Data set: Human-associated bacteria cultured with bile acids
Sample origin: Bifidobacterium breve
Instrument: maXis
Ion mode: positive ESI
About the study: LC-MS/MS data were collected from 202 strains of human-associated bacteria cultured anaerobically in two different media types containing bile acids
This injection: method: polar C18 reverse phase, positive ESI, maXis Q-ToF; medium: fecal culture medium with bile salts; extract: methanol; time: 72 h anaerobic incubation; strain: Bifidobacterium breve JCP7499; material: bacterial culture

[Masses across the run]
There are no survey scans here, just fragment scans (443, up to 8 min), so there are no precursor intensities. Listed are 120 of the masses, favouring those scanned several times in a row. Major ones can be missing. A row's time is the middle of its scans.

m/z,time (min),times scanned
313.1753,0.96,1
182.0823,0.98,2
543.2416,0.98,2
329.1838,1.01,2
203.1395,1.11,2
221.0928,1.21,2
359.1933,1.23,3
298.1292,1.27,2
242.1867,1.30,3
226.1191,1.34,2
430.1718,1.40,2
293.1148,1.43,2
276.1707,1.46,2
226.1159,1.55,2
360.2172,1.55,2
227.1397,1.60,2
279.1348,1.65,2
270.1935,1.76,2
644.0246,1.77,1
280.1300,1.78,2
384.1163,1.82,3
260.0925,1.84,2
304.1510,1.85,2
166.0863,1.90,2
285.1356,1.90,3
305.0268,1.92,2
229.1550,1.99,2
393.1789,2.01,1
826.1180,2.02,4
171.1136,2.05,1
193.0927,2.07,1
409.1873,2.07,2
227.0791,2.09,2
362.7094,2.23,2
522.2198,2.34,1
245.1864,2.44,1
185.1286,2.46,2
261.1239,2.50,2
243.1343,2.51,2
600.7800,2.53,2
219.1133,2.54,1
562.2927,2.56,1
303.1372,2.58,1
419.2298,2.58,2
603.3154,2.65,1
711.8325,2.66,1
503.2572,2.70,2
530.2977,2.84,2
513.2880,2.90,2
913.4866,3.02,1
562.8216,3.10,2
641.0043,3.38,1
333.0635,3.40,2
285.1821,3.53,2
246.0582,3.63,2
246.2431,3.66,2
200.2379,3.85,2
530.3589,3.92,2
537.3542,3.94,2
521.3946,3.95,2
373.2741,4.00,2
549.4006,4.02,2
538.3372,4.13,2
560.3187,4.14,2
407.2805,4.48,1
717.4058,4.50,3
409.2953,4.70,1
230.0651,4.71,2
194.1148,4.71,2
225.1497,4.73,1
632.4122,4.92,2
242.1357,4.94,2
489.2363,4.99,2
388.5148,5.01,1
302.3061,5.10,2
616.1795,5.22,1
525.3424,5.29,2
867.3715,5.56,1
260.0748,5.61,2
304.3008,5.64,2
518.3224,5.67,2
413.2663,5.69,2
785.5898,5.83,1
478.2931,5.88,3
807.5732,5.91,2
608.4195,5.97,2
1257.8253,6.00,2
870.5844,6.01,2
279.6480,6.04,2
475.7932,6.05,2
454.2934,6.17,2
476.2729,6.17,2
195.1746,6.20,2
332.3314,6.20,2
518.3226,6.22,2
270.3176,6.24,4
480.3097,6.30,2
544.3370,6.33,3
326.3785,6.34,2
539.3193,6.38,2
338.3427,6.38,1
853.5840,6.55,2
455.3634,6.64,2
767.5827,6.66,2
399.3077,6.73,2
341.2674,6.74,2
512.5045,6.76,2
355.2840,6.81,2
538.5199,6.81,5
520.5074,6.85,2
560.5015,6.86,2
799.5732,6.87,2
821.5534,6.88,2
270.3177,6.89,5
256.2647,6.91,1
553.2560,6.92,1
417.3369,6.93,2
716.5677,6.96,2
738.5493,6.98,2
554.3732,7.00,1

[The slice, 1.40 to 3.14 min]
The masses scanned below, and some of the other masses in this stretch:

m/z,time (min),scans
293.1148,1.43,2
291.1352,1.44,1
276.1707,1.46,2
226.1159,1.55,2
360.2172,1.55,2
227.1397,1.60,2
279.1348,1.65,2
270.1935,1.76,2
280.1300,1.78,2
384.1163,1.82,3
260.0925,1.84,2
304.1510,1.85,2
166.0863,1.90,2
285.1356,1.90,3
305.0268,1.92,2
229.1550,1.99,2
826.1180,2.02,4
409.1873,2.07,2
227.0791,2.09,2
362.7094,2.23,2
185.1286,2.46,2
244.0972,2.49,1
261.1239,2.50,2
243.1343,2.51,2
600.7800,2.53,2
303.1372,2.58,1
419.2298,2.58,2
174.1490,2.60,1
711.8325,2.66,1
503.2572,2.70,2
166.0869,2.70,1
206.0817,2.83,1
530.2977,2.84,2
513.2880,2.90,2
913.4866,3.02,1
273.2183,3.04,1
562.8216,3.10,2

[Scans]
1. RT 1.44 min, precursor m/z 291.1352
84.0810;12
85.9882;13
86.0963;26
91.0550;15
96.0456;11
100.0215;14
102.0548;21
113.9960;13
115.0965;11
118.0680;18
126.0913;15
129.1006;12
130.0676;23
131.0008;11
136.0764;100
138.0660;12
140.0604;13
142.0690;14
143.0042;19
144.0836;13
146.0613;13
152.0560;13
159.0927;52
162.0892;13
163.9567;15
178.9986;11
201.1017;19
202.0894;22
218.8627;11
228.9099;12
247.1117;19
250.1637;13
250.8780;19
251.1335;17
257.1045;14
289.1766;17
Neutral losses: C5H8O4 to 159.0927. Small ions: 136.0764 C8H10NO+, 102.0548 C4H8NO2+, 91.0550 C7H7+, 86.0963 C5H12N+, 84.0810 C5H10N+. Formula: undetermined. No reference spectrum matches.

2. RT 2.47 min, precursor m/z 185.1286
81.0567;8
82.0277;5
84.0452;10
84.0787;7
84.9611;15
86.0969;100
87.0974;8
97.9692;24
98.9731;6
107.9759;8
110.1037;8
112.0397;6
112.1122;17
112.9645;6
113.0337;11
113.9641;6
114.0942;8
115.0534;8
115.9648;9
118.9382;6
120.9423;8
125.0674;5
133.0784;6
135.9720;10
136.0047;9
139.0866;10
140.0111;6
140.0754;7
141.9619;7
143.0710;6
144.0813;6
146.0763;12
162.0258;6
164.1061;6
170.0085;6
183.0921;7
Neutral losses: C2H6O to 139.0866. Peaks explained: 112.1122 C7H14N+, 86.0969 C5H12N+. C9H17N2O2+; most likely C9H16N2O2 as [M+H]+. No structure assigned.
Candidates for C9H16N2O2 [M+H]+, with the chance of each: 3-methyl-6-(2-methylpropyl)piperazine-2,5-dione, CC(C)CC1NC(=O)C(C)NC1=O: 0.07; 3-[(2S)-Butan-2-yl]-6-methylpiperazine-2,5-dione, CCC(C)C1NC(=O)C(C)NC1=O: 0.04; other: 0.89

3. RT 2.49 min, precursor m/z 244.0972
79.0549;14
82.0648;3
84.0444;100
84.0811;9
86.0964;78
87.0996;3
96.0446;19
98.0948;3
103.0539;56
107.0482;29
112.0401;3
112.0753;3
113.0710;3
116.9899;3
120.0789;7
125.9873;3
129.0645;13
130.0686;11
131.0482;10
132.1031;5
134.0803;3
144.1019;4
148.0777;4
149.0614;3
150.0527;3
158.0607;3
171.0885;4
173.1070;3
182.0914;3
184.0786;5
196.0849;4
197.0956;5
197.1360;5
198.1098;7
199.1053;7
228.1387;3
Ion formula probably C14H14NO3+. This ion alone may not settle the call.

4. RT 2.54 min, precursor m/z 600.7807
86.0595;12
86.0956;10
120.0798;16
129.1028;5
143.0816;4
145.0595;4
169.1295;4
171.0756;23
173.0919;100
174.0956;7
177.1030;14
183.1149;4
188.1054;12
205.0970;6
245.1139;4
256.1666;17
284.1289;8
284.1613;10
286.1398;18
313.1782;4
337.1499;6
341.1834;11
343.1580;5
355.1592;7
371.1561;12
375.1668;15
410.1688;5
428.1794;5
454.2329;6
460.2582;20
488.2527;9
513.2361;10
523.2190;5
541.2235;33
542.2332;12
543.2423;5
Small ions: 173.0919 C7H13N2O3+, 171.0756 C7H11N2O3+, 120.0798 C8H10N+, 86.0956 C5H12N+, 86.0595 C4H8NO+. Formula: undetermined. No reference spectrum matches.

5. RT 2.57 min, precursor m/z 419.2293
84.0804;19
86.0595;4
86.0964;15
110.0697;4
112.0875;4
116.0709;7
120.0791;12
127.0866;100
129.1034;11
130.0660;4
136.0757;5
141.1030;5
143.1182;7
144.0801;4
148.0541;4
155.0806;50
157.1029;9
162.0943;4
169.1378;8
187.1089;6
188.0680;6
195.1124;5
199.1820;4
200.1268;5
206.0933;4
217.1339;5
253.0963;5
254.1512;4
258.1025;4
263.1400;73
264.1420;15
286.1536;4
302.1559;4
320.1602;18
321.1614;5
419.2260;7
C21H31N4O5+; most likely C21H30N4O5 as [M+H]+. No structure assigned. Likely class: Polypeptides.
Candidates for C21H30N4O5 [M+H]+, with the chance of each: CC(C)C(N)C(=O)NCC(=O)N1CCCC1C(=O)NC(Cc1ccccc1)C(=O)O (in silico): 0.22; other: 0.78

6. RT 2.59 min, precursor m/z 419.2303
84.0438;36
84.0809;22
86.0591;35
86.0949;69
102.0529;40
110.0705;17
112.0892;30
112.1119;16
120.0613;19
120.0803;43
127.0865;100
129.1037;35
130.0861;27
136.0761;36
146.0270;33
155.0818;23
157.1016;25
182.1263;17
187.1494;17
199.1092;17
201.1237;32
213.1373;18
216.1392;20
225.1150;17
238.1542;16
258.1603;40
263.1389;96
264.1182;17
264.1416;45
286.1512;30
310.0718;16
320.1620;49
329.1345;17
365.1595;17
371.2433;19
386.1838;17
C21H31N4O5+; most likely C21H30N4O5 as [M+H]+. No structure assigned. This scan alone may not settle the call.
Candidates for C21H30N4O5 [M+H]+, with the chance of each: CC(C)C(N)C(=O)NCC(=O)N1CCCC1C(=O)NC(Cc1ccccc1)C(=O)O (in silico): 0.16; other: 0.84

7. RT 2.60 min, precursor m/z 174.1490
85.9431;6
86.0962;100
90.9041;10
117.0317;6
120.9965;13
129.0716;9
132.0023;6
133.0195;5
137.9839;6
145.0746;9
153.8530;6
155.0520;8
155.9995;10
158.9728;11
C9H20NO2+; most likely C9H19NO2 as [M+H]+. No structure assigned.

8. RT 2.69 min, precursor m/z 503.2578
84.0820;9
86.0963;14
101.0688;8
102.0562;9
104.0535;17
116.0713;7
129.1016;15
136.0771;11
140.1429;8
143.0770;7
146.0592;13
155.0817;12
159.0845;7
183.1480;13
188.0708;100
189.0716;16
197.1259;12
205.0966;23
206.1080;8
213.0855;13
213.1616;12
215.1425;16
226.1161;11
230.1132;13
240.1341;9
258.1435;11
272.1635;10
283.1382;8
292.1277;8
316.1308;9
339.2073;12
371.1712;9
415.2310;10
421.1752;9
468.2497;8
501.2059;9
Small ions: 140.1429 C9H18N+, 116.0713 C5H10NO2+, 86.0963 C5H12N+. Formula: undetermined. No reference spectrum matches.

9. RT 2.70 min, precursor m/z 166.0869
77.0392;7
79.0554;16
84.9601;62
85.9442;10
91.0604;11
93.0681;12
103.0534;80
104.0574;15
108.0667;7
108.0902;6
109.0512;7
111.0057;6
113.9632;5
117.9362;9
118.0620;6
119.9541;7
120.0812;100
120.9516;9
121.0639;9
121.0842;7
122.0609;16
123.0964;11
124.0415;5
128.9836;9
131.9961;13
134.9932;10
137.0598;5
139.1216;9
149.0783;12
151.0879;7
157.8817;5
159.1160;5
Fragment formulas: 137.0598 C8H9O2+, 122.0609 C7H8NO+, 121.0639 C8H9O+, 120.0812 C8H10N+, 103.0534 C8H7+, 77.0392 C6H5+. C9H12NO2+; most likely C9H11NO2 as [M+H]+. No structure assigned.
Candidates for C9H11NO2 [M+H]+, with the chance of each: Phenylalanine, NC(Cc1ccccc1)C(=O)O: 0.11; Atrolactamide, CC(O)(C(N)=O)c1ccccc1: 0.06; other: 0.83

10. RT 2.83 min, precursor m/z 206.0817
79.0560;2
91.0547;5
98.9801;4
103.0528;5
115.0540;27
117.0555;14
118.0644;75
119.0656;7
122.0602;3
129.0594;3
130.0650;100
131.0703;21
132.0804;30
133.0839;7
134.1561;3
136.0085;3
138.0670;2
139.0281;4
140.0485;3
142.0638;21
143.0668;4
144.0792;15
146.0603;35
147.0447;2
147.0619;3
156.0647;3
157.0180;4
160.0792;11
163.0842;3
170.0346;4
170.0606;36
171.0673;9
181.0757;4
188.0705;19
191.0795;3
Peaks explained: 170.0606 C11H8NO+, 146.0603 C9H8NO+, 130.0650 C9H8N+, 118.0644 C8H8N+. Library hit: Indolelactic acid; C11H11NO3; [M+H]+; O=C(O)C(O)Cc1c[nH]c2ccccc12. Isomers are not excluded. Compound class: Organoheterocyclic compounds > Indoles and derivatives.

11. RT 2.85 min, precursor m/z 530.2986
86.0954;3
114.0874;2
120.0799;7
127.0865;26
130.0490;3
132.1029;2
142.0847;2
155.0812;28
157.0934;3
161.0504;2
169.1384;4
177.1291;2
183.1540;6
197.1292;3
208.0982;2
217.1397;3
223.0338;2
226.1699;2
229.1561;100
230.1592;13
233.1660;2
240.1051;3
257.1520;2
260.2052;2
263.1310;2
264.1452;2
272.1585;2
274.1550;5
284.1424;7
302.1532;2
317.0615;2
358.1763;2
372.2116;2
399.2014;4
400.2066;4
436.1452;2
[M+H]+ of C27H39N5O6; a weak lead is CCC(C)C(NC(=O)C1CCCN1C(=O)C(Cc1ccccc1)NC(=O)C1CCCN1C(=O)CN)C(=O)O or something close to it. Likely class: Polypeptides.
Candidates for C27H39N5O6 [M+H]+, with the chance of each: CCC(C)C(NC(=O)C1CCCN1C(=O)C(Cc1ccccc1)NC(=O)C1CCCN1C(=O)CN)C(=O)O: 0.20; CC(C)CC(NC(=O)C1CCCN1C(=O)C(Cc1ccccc1)NC(=O)C1CCCN1C(=O)CN)C(=O)O: 0.13; other: 0.67

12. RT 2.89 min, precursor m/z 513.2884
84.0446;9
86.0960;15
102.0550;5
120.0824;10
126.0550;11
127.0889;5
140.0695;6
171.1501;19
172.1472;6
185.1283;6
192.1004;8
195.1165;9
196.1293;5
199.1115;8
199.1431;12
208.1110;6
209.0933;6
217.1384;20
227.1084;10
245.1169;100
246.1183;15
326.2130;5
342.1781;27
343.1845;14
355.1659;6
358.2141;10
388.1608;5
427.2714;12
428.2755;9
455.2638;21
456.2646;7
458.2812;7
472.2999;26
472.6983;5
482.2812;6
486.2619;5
Small ions: 171.1501 C9H19N2O+, 126.0550 C6H8NO2+, 102.0550 C4H8NO2+, 86.0960 C5H12N+, 84.0446 C4H6NO+. Formula: undetermined. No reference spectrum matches.

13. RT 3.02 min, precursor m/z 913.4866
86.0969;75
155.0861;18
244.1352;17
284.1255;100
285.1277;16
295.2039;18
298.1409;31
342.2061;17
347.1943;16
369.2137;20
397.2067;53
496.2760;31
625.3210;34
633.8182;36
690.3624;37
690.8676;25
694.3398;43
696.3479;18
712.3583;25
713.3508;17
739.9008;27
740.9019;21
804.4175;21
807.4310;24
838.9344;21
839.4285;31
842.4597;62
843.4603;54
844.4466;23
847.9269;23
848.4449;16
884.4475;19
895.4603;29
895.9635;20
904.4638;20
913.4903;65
Small ions: 155.0861 C12H11+, 86.0969 C5H12N+. Formula: undetermined. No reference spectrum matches.

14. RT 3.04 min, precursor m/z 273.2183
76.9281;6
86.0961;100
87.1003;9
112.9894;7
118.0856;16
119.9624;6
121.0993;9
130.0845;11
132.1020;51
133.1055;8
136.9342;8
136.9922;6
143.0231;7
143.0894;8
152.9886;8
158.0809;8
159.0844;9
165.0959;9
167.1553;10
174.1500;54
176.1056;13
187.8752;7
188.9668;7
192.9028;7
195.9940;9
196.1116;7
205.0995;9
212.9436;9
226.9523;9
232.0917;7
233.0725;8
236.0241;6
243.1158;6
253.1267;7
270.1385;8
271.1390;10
Composition C14H29N2O3+; not identified further. This scan alone may not settle the call.

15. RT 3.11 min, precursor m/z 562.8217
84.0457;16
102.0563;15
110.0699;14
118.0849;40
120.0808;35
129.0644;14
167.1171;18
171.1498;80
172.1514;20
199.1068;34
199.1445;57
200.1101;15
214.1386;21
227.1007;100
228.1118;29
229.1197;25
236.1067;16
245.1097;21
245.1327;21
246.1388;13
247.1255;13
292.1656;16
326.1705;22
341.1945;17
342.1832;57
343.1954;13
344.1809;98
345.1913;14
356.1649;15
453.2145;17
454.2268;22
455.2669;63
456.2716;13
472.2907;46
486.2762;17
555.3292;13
Small ions: 171.1498 C9H19N2O+, 120.0808 C8H10N+. Formula: undetermined. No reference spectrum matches.

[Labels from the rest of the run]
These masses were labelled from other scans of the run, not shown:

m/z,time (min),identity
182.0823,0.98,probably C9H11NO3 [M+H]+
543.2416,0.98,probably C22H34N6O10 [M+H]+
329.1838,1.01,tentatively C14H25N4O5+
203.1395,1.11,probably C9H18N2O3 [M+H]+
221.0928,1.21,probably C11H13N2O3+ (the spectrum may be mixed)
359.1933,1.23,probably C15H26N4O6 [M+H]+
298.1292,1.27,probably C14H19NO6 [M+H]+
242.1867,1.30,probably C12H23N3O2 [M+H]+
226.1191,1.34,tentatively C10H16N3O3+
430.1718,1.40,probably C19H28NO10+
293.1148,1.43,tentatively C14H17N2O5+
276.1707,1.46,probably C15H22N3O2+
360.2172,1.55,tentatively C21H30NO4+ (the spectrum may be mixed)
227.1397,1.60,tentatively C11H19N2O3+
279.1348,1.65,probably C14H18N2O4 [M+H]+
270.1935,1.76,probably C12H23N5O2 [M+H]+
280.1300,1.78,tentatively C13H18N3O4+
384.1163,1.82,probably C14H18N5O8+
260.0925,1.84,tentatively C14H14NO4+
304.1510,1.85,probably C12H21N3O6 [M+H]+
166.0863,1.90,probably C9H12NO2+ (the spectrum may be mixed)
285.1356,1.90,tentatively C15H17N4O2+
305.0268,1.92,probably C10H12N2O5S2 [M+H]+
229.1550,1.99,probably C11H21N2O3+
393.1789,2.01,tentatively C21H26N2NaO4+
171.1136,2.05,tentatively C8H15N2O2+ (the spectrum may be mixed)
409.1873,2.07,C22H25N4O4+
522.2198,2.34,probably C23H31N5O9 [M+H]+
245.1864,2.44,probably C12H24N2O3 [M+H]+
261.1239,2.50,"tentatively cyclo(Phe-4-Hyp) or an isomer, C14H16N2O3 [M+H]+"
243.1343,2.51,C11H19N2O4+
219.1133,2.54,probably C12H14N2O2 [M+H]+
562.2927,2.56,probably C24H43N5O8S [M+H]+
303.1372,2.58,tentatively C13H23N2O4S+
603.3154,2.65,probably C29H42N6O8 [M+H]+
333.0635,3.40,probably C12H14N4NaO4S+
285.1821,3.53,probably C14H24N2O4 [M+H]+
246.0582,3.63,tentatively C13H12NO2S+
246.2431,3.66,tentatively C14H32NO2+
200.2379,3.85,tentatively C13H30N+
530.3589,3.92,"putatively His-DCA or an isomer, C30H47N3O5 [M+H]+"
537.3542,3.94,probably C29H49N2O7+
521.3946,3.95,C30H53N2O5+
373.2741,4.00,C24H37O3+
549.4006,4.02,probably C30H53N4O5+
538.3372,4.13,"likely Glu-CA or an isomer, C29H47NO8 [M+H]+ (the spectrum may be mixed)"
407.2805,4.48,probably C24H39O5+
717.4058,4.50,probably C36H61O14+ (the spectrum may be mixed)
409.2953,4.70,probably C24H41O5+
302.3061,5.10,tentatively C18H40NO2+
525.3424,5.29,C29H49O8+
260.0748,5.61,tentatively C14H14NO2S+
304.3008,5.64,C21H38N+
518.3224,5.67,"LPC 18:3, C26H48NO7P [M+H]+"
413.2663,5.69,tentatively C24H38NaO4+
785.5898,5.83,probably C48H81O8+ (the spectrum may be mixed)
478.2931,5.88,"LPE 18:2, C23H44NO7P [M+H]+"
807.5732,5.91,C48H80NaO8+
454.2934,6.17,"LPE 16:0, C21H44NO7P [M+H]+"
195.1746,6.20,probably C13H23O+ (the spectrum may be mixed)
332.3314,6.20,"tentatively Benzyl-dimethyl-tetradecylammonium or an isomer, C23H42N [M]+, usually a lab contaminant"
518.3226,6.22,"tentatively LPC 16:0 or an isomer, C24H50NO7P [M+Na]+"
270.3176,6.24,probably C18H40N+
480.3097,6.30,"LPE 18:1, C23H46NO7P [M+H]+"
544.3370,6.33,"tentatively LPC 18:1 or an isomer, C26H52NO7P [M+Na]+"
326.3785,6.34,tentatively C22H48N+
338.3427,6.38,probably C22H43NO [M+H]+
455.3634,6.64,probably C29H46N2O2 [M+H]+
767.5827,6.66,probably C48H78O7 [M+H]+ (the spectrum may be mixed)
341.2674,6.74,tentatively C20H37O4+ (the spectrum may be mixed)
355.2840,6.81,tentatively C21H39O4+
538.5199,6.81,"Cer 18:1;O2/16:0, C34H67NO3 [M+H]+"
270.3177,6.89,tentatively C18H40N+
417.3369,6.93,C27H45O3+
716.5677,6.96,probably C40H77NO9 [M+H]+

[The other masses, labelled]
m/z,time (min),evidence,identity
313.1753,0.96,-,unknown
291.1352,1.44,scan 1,unknown
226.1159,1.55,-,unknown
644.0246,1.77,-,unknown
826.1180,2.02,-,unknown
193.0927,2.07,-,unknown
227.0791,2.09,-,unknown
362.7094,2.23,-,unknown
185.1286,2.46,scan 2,probably C9H16N2O2 [M+H]+
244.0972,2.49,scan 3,tentatively C14H14NO3+
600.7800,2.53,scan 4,unknown
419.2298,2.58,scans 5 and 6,probably C21H30N4O5 [M+H]+
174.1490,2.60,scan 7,probably C9H19NO2 [M+H]+
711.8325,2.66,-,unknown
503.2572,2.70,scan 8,unknown
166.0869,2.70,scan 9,probably C9H11NO2 [M+H]+
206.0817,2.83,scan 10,"putatively Indolelactic acid, C11H11NO3 [M+H]+"
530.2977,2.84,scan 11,"tentatively CCC(C)C(NC(=O)C1CCCN1C(=O)C(Cc1ccccc1)NC(=O)C1CCCN1C(=O)CN)C(=O)O or an isomer, C27H39N5O6 [M+H]+"
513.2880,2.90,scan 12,unknown
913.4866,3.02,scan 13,unknown
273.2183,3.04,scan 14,probably C14H29N2O3+
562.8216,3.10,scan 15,unknown
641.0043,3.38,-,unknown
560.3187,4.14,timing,probably [M+Na]+ of the molecule that gives 538.3372 (likely Glu-CA or an isomer)
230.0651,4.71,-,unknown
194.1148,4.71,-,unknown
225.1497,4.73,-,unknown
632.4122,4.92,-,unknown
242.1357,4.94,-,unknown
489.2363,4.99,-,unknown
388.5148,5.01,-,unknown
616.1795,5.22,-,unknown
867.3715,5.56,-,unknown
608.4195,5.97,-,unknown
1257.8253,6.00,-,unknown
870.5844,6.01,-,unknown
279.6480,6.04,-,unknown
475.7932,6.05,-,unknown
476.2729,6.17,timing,probably [M+Na]+ of the molecule that gives 454.2934 (LPE 16:0)
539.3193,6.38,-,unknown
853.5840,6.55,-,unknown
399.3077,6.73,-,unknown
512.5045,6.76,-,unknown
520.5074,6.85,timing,probably [M+H-H2O]+ of the molecule that gives 538.5199 (Cer 18:1;O2/16:0)
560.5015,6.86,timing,probably [M+Na]+ of the molecule that gives 538.5199 (Cer 18:1;O2/16:0)
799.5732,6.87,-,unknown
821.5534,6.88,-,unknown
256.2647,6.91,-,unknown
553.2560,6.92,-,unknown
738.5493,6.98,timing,probably [M+Na]+ of the molecule that gives 716.5677 (C40H77NO9)
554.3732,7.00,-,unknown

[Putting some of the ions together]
- At 4.13 min, 2 masses probably come from one molecule, likely Glu-CA or an isomer (C29H47NO8): 538.3372 [M+H]+ and 560.3187 [M+Na]+.
- At 6.17 min, 2 masses probably come from one molecule, LPE 16:0 (C21H44NO7P): 454.2934 [M+H]+ and 476.2729 [M+Na]+.
- At 6.81 min, 3 masses probably come from one molecule, Cer 18:1;O2/16:0 (C34H67NO3): 538.5199 [M+H]+, 560.5015 [M+Na]+ and 520.5074 [M+H-H2O]+.
- At 6.96 min, 2 masses probably come from one molecule, C40H77NO9: 716.5677 [M+H]+ and 738.5493 [M+Na]+.